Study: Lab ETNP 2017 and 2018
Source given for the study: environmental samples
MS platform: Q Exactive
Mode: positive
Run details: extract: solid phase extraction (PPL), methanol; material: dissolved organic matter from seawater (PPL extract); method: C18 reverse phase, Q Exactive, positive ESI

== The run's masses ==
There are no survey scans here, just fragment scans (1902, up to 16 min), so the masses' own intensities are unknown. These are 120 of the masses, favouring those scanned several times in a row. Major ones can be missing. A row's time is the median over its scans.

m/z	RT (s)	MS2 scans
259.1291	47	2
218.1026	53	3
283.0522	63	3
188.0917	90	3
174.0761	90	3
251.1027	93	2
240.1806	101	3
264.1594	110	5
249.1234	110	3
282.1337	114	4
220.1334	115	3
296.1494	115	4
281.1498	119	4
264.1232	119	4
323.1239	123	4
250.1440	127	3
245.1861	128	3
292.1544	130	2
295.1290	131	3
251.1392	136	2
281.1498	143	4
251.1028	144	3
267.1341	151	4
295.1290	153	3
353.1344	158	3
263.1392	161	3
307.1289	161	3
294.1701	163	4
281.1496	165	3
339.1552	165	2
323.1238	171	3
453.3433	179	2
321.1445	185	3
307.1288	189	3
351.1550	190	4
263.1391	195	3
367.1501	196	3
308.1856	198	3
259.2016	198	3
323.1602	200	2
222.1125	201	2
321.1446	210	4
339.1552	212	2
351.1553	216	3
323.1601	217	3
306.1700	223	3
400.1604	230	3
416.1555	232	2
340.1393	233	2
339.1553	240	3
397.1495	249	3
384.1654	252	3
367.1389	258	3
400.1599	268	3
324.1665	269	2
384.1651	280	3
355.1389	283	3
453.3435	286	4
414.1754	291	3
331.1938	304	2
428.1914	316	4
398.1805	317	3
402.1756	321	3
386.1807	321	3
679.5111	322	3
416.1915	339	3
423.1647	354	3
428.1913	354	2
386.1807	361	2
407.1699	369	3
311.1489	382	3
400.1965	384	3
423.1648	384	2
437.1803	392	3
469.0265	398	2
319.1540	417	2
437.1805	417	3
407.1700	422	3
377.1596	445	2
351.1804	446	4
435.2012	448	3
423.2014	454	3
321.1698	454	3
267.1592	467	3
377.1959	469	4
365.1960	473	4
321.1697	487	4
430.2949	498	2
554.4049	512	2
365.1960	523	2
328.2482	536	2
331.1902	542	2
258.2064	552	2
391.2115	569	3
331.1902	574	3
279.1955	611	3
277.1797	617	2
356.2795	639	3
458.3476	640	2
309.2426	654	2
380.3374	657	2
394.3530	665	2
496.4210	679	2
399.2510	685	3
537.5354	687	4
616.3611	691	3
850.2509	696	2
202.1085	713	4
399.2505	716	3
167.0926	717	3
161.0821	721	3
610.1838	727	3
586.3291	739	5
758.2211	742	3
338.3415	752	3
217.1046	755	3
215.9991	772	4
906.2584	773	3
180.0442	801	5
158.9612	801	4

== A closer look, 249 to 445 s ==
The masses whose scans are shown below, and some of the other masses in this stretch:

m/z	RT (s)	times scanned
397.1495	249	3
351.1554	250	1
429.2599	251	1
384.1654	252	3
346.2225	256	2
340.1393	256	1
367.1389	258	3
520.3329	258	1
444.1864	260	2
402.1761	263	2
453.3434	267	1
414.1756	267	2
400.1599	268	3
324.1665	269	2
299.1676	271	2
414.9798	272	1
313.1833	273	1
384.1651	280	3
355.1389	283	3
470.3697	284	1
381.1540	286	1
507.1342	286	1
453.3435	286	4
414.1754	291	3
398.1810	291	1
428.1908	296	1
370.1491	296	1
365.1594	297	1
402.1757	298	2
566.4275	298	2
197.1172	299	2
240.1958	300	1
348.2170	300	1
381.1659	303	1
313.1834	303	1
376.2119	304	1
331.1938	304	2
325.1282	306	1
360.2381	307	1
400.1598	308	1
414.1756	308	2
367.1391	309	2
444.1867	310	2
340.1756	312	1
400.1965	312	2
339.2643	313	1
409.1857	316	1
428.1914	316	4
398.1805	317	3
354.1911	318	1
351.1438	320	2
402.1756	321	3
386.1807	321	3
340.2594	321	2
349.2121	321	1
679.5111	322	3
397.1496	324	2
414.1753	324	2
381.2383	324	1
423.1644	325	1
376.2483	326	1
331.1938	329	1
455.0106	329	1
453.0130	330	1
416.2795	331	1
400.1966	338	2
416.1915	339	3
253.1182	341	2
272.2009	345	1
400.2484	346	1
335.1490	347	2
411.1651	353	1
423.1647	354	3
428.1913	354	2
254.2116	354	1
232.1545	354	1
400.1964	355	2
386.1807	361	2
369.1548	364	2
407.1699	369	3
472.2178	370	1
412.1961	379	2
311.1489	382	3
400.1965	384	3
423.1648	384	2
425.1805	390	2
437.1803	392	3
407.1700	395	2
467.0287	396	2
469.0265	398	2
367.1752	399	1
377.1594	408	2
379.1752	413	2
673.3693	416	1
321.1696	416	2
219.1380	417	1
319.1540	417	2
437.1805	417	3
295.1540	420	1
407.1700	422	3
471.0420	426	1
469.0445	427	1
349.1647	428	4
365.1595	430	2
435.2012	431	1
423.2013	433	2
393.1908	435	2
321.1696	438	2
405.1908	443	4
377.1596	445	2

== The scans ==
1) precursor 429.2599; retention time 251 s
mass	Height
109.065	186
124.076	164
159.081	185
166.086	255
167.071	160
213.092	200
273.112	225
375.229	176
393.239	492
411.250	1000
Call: Ion C21H37N2O7+, likely [M+H]+ of C21H36N2O7; structure open. A better scan would help confirm this.
Annotated peaks:
109.065 C7H9O+
124.076 C7H10NO+
159.081 C11H11O+
166.086 C9H12NO2+
167.071 C9H11O3+
213.092 C14H13O2+
393.239 C21H33N2O5+ (loss of 2 H2O)
411.250 C21H35N2O6+ (loss of H2O)

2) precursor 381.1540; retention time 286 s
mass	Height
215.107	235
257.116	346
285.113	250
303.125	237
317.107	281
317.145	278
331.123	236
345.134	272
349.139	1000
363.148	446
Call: Neutral losses: 2 H2O to 345.134.

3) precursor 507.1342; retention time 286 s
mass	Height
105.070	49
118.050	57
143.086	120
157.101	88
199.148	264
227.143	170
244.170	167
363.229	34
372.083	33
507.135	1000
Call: Low-mass fragments fit 157.101 C12H13+, 143.086 C11H11+, 118.050 C4H8NO3+, 105.070 C8H9+.

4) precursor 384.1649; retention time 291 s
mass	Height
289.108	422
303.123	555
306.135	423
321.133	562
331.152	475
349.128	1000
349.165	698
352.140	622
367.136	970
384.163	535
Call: Neutral losses: CH4O to 352.140, H2O + NH3 to 349.128.

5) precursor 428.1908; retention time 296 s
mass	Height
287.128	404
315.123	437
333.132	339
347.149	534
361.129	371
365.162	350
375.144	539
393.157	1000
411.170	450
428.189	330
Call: Ion C20H30NO9+, likely [M+NH4]+ of C20H26O9; structure open.
Annotated peaks:
287.128 C17H19O4+
315.123 C18H19O5+
347.149 C19H23O6+
361.129 C19H21O7+
375.144 C20H23O7+ (loss of 2 H2O + NH3)
428.189 C20H30NO9+ (precursor)

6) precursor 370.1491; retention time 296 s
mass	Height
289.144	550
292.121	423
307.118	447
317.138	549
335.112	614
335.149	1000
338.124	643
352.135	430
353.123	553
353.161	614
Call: Tentative composition C17H24NO8+.

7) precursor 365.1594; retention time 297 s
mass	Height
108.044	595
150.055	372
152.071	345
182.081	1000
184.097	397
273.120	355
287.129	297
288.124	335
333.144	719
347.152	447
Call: Low-mass fragments fit 152.071 C8H10NO2+, 108.044 C6H6NO+.

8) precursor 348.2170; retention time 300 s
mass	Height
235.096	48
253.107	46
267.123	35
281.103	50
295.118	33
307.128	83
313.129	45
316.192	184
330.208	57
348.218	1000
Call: Tentative composition C20H30NO4+.
Annotated peaks:
235.096 C13H15O4+
316.192 C19H26NO3+ (loss of CH4O)
348.218 C20H30NO4+ (precursor)

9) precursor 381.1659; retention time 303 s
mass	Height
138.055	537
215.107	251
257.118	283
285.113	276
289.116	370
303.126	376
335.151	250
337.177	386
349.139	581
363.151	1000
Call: Neutral losses: CO2 to 337.177. Low-mass fragments fit 138.055 C7H8NO2+.

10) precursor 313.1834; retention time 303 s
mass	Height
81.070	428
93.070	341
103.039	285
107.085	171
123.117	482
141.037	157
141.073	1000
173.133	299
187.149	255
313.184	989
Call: Candidate ion formulas, none certain: C17H29O3S+, score 0.66. If C17H29O3S+: assigned ions: 187.149 C14H19+, 173.133 C13H17+, 141.073 C8H13S+, 141.037 C7H9OS+, 123.117 C9H15+, 107.085 C8H11+, 103.039 C4H7O3+, 93.070 C7H9+, 81.070 C6H9+.

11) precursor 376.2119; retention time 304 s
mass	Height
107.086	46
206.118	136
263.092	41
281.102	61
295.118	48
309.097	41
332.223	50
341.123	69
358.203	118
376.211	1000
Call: Ion C21H30NO5+, likely [M+H]+ of C21H29NO5; structure open.
Annotated peaks:
107.086 C8H11+
206.118 C12H16NO2+
263.092 C14H15O5+
332.223 C20H30NO3+ (loss of CO2)
376.211 C21H30NO5+ (precursor)

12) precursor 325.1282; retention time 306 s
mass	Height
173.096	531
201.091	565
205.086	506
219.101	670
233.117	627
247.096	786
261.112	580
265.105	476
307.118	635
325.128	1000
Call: Ion C16H21O7+, likely [M+H]+ of C16H20O7; structure open.
Annotated peaks:
173.096 C12H13O+
201.091 C13H13O2+
205.086 C12H13O3+
219.101 C13H15O3+
233.117 C14H17O3+ (loss of C2H4O4)
247.096 C14H15O4+ (loss of C2H6O3)
261.112 C15H17O4+ (loss of CH2O2 + H2O)
307.118 C16H19O6+ (loss of H2O)
325.128 C16H21O7+ (precursor)

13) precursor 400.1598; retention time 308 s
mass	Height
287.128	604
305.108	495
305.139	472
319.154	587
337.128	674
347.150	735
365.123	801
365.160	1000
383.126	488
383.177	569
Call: The ion is C18H26NO9+.
Annotated peaks:
287.128 C17H19O4+
305.139 C17H21O5+ (loss of CH5NO4)
337.128 C17H21O7+ (loss of CH5NO2)
365.123 C18H21O8+ (loss of H2O + NH3)

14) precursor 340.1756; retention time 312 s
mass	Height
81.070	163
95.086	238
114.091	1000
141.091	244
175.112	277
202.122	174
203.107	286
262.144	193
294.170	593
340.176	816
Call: The ion is C17H26NO6+. A better scan would help confirm this.
Annotated peaks:
81.070 C6H9+
95.086 C7H11+
114.091 C6H12NO+
141.091 C8H13O2+
175.112 C12H15O+
202.122 C13H16NO+
203.107 C13H15O2+
262.144 C15H20NO3+ (loss of C2H6O3)
294.170 C16H24NO4+ (loss of CH2O2)
340.176 C17H26NO6+ (precursor)

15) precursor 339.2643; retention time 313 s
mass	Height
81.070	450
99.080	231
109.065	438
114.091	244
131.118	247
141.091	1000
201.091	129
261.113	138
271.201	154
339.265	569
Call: Tentative composition C19H35N2O3+.
Annotated peaks:
81.070 C6H9+
99.080 C6H11O+
109.065 C7H9O+
114.091 C6H12NO+
131.118 C6H15N2O+
141.091 C8H13O2+
271.201 C14H27N2O3+ (loss of C5H8)
339.265 C19H35N2O3+ (precursor)

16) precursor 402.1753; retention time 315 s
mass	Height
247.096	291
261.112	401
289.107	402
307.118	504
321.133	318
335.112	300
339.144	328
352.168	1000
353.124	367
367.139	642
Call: Ion C18H28NO9+, likely [M+NH4]+ of C18H24O9; structure open.
Annotated peaks:
261.112 C15H17O4+
289.107 C16H17O5+
307.118 C16H19O6+
321.133 C17H21O6+
335.112 C17H19O7+
339.144 C17H23O7+ (loss of CH5NO2)
353.124 C17H21O8+
367.139 C18H23O8+ (loss of H2O + NH3)

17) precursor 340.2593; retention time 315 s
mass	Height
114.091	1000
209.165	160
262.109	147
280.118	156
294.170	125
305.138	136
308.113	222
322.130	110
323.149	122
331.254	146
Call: Tentative composition C18H34N3O3+. A better scan would help confirm this.

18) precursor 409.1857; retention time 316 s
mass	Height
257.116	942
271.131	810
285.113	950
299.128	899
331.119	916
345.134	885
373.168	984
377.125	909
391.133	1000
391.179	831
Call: Ion C21H29O8+, likely [M+H]+ of C21H28O8; structure open.
Annotated peaks:
299.128 C18H19O4+
331.119 C18H19O6+
345.134 C19H21O6+

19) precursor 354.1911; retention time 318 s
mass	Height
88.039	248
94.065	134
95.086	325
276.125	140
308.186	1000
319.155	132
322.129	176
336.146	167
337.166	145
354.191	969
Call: Ion C18H28NO6+, likely [M+H]+ of C18H27NO6; structure open. Class: Carboxylic acids and derivatives.
Annotated peaks:
88.039 C3H6NO2+
94.065 C6H8N+
95.086 C7H11+
308.186 C17H26NO4+ (loss of CH2O2)
319.155 C18H23O5+ (loss of H2O + NH3)
354.191 C18H28NO6+ (precursor)

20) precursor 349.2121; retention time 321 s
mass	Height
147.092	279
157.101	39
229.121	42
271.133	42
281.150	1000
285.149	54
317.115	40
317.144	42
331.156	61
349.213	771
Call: Tentative composition C19H29N2O4+.
Annotated peaks:
147.092 C9H11N2+
271.133 C17H19O3+
281.150 C14H21N2O4+ (loss of C5H8)
285.149 C18H21O3+
349.213 C19H29N2O4+ (precursor)

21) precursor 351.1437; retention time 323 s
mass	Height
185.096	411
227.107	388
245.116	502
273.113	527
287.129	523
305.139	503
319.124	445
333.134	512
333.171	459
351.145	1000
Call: Ion C18H23O7+, likely [M+H]+ of C18H22O7; structure open.
Annotated peaks:
185.096 C13H13O+
227.107 C15H15O2+
273.113 C16H17O4+ (loss of C2H6O3)
305.139 C17H21O5+ (loss of CH2O2)
333.134 C18H21O6+ (loss of H2O)
351.145 C18H23O7+ (precursor)

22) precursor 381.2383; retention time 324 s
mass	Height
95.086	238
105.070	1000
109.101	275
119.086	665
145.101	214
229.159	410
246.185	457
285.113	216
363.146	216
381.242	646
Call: Low-mass fragments fit 145.101 C11H13+, 119.086 C9H11+, 109.101 C8H13+, 105.070 C8H9+, 95.086 C7H11+. Candidate ion formulas, none certain: C20H33N2O5+, score 0.26.

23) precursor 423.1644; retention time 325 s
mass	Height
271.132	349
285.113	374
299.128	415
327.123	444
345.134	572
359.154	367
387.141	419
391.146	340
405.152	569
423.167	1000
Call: Tentative composition C21H27O9+.
Annotated peaks:
271.132 C17H19O3+
285.113 C17H17O4+
299.128 C18H19O4+
327.123 C19H19O5+
345.134 C19H21O6+ (loss of C2H6O3)
423.167 C21H27O9+ (precursor)

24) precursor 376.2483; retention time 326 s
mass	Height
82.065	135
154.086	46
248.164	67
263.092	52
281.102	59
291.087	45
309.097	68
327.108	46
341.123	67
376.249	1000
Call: Ion C22H34NO4+, likely [M+H]+ of C22H33NO4; structure open.

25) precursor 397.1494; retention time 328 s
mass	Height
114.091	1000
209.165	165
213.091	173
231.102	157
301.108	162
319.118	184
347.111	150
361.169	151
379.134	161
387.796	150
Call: Probably not a sample metabolite as such: calcium adduct ion, CaC13H29N2O9+.

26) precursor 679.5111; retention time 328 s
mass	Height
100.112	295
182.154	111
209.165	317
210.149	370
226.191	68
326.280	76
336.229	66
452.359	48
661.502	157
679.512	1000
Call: Tentatively O=C1CCCCC(=O)NCCCCCCNC(=O)CCCCC(=O)NCCCCCCNC(=O)CCCCC(=O)NCCCCCCN1 or a related isomer (C36H66N6O6, [M+H]+). Class: Lactams.
Possible structures for C36H66N6O6 [M+H]+ (probability):
O=C1CCCCC(=O)NCCCCCCNC(=O)CCCCC(=O)NCCCCCCNC(=O)CCCCC(=O)NCCCCCCN1, p=0.35
other, p=0.65
Annotated peaks:
100.112 C6H14N+
182.154 C11H20NO+
209.165 C12H21N2O+
210.149 C12H20NO2+
226.191 C12H24N3O+
326.280 C18H36N3O2+
336.229 C18H30N3O3+
452.359 C24H46N5O3+
661.502 C36H65N6O5+ (loss of H2O)
679.512 C36H67N6O6+ (precursor)

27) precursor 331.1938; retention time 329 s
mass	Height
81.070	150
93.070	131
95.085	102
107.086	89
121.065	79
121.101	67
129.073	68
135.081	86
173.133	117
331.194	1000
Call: Candidate ion formulas, none certain: C17H31O4S+, score 0.56. Top candidate: [M+H]+ of C17H30O4S. If C17H31O4S+: fragment formulas: 173.133 C13H17+, 135.081 C9H11O+, 129.073 C7H13S+, 121.101 C9H13+, 121.065 C8H9O+, 107.086 C8H11+, 95.085 C7H11+, 93.070 C7H9+, 81.070 C6H9+.

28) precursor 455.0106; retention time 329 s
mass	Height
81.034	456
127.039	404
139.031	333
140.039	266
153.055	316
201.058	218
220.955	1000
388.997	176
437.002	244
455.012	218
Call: Low-mass fragments fit 153.055 C8H9O3+, 127.039 C6H7O3+, 81.034 C5H5O+.

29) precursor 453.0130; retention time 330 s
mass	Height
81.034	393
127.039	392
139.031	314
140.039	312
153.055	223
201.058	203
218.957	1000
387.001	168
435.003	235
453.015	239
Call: Neutral losses: H2O to 435.003. Low-mass fragments fit 153.055 C8H9O3+, 127.039 C6H7O3+, 81.034 C5H5O+.

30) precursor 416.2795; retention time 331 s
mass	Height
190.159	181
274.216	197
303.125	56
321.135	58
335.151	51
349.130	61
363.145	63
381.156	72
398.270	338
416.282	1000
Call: Neutral losses: H2O to 398.270. Candidate ion formulas, none certain: C25H38NO4+, score 0.92. Top candidate: [M+H]+ of C25H37NO4. If C25H38NO4+: fragments: 398.270 C25H36NO3+, 274.216 C18H28NO+, 190.159 C13H20N+.

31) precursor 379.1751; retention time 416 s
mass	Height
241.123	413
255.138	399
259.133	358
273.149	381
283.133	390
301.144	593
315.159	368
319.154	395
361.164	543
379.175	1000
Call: Ion C20H27O7+, likely [M+H]+ of C20H26O7; structure open.
Annotated peaks:
241.123 C16H17O2+
255.138 C17H19O2+
259.133 C16H19O3+
273.149 C17H21O3+
283.133 C18H19O3+
301.144 C18H21O4+ (loss of C2H6O3)
315.159 C19H23O4+ (loss of CH2O2 + H2O)
319.154 C18H23O5+ (loss of C2H4O2)
361.164 C20H25O6+ (loss of H2O)
379.175 C20H27O7+ (precursor)

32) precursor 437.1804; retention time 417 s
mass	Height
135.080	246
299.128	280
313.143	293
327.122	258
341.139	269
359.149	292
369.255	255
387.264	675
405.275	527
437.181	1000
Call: Tentative composition C22H29O9+.
Possible structures for C22H28O9 [M+H]+ (probability):
Samaderine X, CC(=O)OC1C(=O)OC2CC3C(C)=CC(=O)C(O)C3(C)C3C(O)C(O)C4(C)OCC23C14, p=0.13
COC(=O)C(CC(=O)O)C1(C)CCC2C(=O)OC(c3ccoc3)CC2(C)C1C(=O)OC, p=0.04
other, p=0.83
Annotated peaks:
135.080 C9H11O+
299.128 C18H19O4+
313.143 C19H21O4+
327.122 C19H19O5+
341.139 C20H21O5+
359.149 C20H23O6+ (loss of C2H6O3)
437.181 C22H29O9+ (precursor)

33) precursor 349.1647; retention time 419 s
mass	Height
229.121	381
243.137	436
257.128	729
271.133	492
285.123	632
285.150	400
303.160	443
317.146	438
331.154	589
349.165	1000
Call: Ion C19H25O6+, likely [M+H]+ of C19H24O6; structure open.
Annotated peaks:
271.133 C17H19O3+ (loss of C2H6O3)
303.160 C18H23O4+ (loss of CH2O2)
331.154 C19H23O5+ (loss of H2O)
349.165 C19H25O6+ (precursor)

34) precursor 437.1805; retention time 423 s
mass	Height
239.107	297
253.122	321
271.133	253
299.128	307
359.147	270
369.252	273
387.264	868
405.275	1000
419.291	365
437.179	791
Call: Ion C22H29O9+, likely [M+H]+ of C22H28O9; structure open. A better scan would help confirm this.
Annotated peaks:
239.107 C16H15O2+
253.122 C17H17O2+
271.133 C17H19O3+
299.128 C18H19O4+
437.179 C22H29O9+ (precursor)

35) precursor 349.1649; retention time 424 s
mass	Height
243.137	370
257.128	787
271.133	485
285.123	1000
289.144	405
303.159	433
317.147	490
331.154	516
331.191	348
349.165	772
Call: Ion C19H25O6+, likely [M+H]+ of C19H24O6; structure open.
Annotated peaks:
243.137 C16H19O2+
271.133 C17H19O3+ (loss of C2H6O3)
289.144 C17H21O4+ (loss of C2H4O2)
303.159 C18H23O4+ (loss of CH2O2)
331.154 C19H23O5+ (loss of H2O)
349.165 C19H25O6+ (precursor)

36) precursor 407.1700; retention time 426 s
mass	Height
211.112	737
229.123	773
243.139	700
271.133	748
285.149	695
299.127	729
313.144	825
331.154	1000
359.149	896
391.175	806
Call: Tentative composition C21H27O8+.
Annotated peaks:
211.112 C15H15O+
229.123 C15H17O2+
243.139 C16H19O2+
271.133 C17H19O3+
285.149 C18H21O3+
299.127 C18H19O4+
313.144 C19H21O4+ (loss of C2H6O4)
331.154 C19H23O5+ (loss of C2H4O3)
359.149 C20H23O6+ (loss of CH4O2)

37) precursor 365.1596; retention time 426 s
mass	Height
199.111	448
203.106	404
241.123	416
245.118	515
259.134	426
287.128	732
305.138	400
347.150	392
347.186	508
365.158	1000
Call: Ion C19H25O7+, likely [M+H]+ of C19H24O7; structure open.
Annotated peaks:
199.111 C14H15O+
203.106 C13H15O2+
241.123 C16H17O2+
245.118 C15H17O3+
259.134 C16H19O3+
287.128 C17H19O4+ (loss of C2H6O3)
305.138 C17H21O5+ (loss of C2H4O2)
365.158 C19H25O7+ (precursor)

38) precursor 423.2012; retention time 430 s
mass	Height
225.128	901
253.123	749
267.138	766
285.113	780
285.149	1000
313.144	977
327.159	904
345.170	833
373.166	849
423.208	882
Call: Ion C22H31O8+, likely [M+H]+ of C22H30O8; structure open.
Annotated peaks:
225.128 C16H17O+
285.149 C18H21O3+
313.144 C19H21O4+
327.159 C20H23O4+
345.170 C20H25O5+ (loss of C2H6O3)
373.166 C21H25O6+

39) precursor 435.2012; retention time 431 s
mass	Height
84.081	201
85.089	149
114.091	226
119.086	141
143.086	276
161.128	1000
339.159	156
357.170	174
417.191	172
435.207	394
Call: Neutral losses: H2O to 417.191. Low-mass fragments fit 161.128 C7H17N2O2+, 143.086 C11H11+, 119.086 C9H11+, 114.091 C6H12NO+, 84.081 C5H10N+. Often a marker: 84.081 (lysine or pipecolate immonium); isomers are possible.

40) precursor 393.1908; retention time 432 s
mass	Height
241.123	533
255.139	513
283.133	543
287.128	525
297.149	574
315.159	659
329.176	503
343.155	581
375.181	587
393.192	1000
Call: Ion C21H29O7+, likely [M+H]+ of C21H28O7; structure open.
Annotated peaks:
241.123 C16H17O2+
255.139 C17H19O2+
283.133 C18H19O3+
287.128 C17H19O4+
297.149 C19H21O3+
315.159 C19H23O4+ (loss of C2H6O3)
343.155 C20H23O5+
375.181 C21H27O6+ (loss of H2O)
393.192 C21H29O7+ (precursor)

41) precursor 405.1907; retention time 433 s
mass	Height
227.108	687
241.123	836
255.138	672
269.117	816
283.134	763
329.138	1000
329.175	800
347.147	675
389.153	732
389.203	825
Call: Ion C22H29O7+, likely [M+H]+ of C22H28O7; structure open.
Annotated peaks:
241.123 C16H17O2+
255.138 C17H19O2+
269.117 C17H17O3+
283.134 C18H19O3+
329.138 C19H21O5+ (loss of C3H8O2)
329.175 C20H25O4+ (loss of C2H4O3)

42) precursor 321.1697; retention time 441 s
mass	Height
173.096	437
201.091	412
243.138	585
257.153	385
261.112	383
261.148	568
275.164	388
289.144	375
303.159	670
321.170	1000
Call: Ion C18H25O5+, likely [M+H]+ of C18H24O5; structure open.
Annotated peaks:
173.096 C12H13O+
201.091 C13H13O2+
243.138 C16H19O2+ (loss of C2H6O3)
257.153 C17H21O2+ (loss of CH2O2 + H2O)
261.112 C15H17O4+ (loss of C3H8O)
275.164 C17H23O3+ (loss of CH2O2)
289.144 C17H21O4+ (loss of CH4O)
303.159 C18H23O4+ (loss of H2O)
321.170 C18H25O5+ (precursor)

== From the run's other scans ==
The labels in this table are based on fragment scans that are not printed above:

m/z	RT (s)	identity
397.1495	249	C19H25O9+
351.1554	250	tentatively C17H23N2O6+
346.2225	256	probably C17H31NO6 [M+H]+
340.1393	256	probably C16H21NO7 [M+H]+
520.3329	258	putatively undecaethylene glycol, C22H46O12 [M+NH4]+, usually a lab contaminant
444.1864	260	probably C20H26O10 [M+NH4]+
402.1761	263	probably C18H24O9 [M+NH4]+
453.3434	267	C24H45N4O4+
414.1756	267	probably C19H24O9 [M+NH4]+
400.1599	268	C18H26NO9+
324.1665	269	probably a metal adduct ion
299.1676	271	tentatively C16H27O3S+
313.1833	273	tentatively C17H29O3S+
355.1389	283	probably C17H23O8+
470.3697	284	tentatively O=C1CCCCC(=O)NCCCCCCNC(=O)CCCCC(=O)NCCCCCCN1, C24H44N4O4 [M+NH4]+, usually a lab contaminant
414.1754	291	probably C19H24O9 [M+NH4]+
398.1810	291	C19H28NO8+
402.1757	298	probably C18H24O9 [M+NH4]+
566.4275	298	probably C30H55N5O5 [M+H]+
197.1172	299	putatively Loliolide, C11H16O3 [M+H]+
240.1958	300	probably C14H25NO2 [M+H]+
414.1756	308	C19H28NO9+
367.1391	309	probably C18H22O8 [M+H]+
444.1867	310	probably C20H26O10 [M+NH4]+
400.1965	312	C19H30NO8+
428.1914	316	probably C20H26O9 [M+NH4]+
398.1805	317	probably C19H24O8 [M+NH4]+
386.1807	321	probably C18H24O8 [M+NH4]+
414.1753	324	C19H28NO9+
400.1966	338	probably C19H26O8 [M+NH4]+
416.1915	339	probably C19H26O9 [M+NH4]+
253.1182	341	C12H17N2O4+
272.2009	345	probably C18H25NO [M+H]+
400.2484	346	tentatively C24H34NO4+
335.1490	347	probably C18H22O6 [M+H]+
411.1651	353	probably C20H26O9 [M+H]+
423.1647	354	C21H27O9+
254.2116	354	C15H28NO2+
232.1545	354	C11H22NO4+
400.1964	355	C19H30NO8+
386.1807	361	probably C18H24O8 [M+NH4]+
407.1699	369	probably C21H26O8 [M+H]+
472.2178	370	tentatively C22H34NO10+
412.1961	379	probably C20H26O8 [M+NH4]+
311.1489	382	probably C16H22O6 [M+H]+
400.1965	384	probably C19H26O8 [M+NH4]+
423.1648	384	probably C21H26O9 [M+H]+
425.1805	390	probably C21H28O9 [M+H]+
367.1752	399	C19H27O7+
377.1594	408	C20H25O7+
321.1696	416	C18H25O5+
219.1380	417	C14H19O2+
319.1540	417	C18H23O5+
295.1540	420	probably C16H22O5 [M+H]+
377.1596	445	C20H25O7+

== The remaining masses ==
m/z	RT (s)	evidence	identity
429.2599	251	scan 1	probably C21H36N2O7 [M+H]+
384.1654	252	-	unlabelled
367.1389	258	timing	probably [M+H-H2O]+ of the molecule that gives 402.1761 (C18H24O9)
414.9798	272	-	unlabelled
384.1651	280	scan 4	unlabelled
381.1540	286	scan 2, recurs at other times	unlabelled (perhaps background, or a peak's tail)
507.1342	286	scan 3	unlabelled
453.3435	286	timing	probably [M+H]+ of the molecule that gives 470.3697 (tentatively O=C1CCCCC(=O)NCCCCCCNC(=O)CCCCC(=O)NCCCCCCN1), usually a lab contaminant
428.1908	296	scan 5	probably C20H26O9 [M+NH4]+
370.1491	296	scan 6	tentatively C17H24NO8+
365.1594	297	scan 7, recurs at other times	unlabelled (perhaps background, or a peak's tail)
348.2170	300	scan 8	tentatively C20H30NO4+
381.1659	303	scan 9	unlabelled
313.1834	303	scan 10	unlabelled
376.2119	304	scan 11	probably C21H29NO5 [M+H]+
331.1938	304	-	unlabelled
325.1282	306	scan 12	probably C16H20O7 [M+H]+
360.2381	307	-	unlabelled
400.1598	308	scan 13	C18H26NO9+
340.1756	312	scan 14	probably C17H26NO6+
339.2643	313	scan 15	tentatively C19H35N2O3+
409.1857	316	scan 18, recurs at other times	probably C21H28O8 [M+H]+ (perhaps background, or a peak's tail)
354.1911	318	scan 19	probably C18H27NO6 [M+H]+
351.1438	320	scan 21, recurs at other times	probably C18H22O7 [M+H]+ (perhaps background, or a peak's tail)
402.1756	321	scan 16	probably C18H24O9 [M+NH4]+
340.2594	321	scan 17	tentatively C18H34N3O3+
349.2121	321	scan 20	tentatively C19H29N2O4+
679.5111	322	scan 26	tentatively O=C1CCCCC(=O)NCCCCCCNC(=O)CCCCC(=O)NCCCCCCNC(=O)CCCCC(=O)NCCCCCCN1 or an isomer, C36H66N6O6 [M+H]+, usually a lab contaminant
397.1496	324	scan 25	probably a calcium adduct ion
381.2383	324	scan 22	unlabelled
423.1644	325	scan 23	tentatively C21H27O9+
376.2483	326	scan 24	probably C22H33NO4 [M+H]+
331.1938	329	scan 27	unlabelled
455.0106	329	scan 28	unlabelled
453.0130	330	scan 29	unlabelled
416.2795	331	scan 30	unlabelled
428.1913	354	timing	probably [M+NH4]+ of the molecule that gives 411.1651 (C20H26O9)
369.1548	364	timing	probably [M+H]+ of the molecule that gives 386.1807 (C18H24O8)
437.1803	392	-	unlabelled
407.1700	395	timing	probably [M+H-H2O]+ of the molecule that gives 425.1805 (C21H28O9)
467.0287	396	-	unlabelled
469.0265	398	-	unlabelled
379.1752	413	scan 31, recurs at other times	probably C20H26O7 [M+H]+ (perhaps background, or a peak's tail)
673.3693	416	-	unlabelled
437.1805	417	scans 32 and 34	probably C22H28O9 [M+H]+
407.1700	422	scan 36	tentatively C21H27O8+
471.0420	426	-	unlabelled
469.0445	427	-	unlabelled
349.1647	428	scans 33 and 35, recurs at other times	probably C19H24O6 [M+H]+ (perhaps background, or a peak's tail)
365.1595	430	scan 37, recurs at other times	probably C19H24O7 [M+H]+ (perhaps background, or a peak's tail)
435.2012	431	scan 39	unlabelled
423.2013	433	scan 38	probably C22H30O8 [M+H]+
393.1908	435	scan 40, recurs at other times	probably C21H28O7 [M+H]+ (perhaps background, or a peak's tail)
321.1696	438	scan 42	probably C18H24O5 [M+H]+
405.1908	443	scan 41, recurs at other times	probably C22H28O7 [M+H]+ (perhaps background, or a peak's tail)

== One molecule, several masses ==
- At 263 s, 2 masses probably come from one molecule, C18H24O9: 402.1761 [M+NH4]+ and 367.1389 [M+H-H2O]+.
- At 284 s, 2 masses probably come from one molecule, tentatively O=C1CCCCC(=O)NCCCCCCNC(=O)CCCCC(=O)NCCCCCCN1 (C24H44N4O4), usually a lab contaminant: 470.3697 [M+NH4]+ and 453.3435 [M+H]+.
- At 353 s, 2 masses probably come from one molecule, C20H26O9: 411.1651 [M+H]+ and 428.1913 [M+NH4]+.
- At 361 s, 2 masses probably come from one molecule, C18H24O8: 386.1807 [M+NH4]+ and 369.1548 [M+H]+.
- At 390 s, 2 masses probably come from one molecule, C21H28O9: 425.1805 [M+H]+ and 407.1700 [M+H-H2O]+.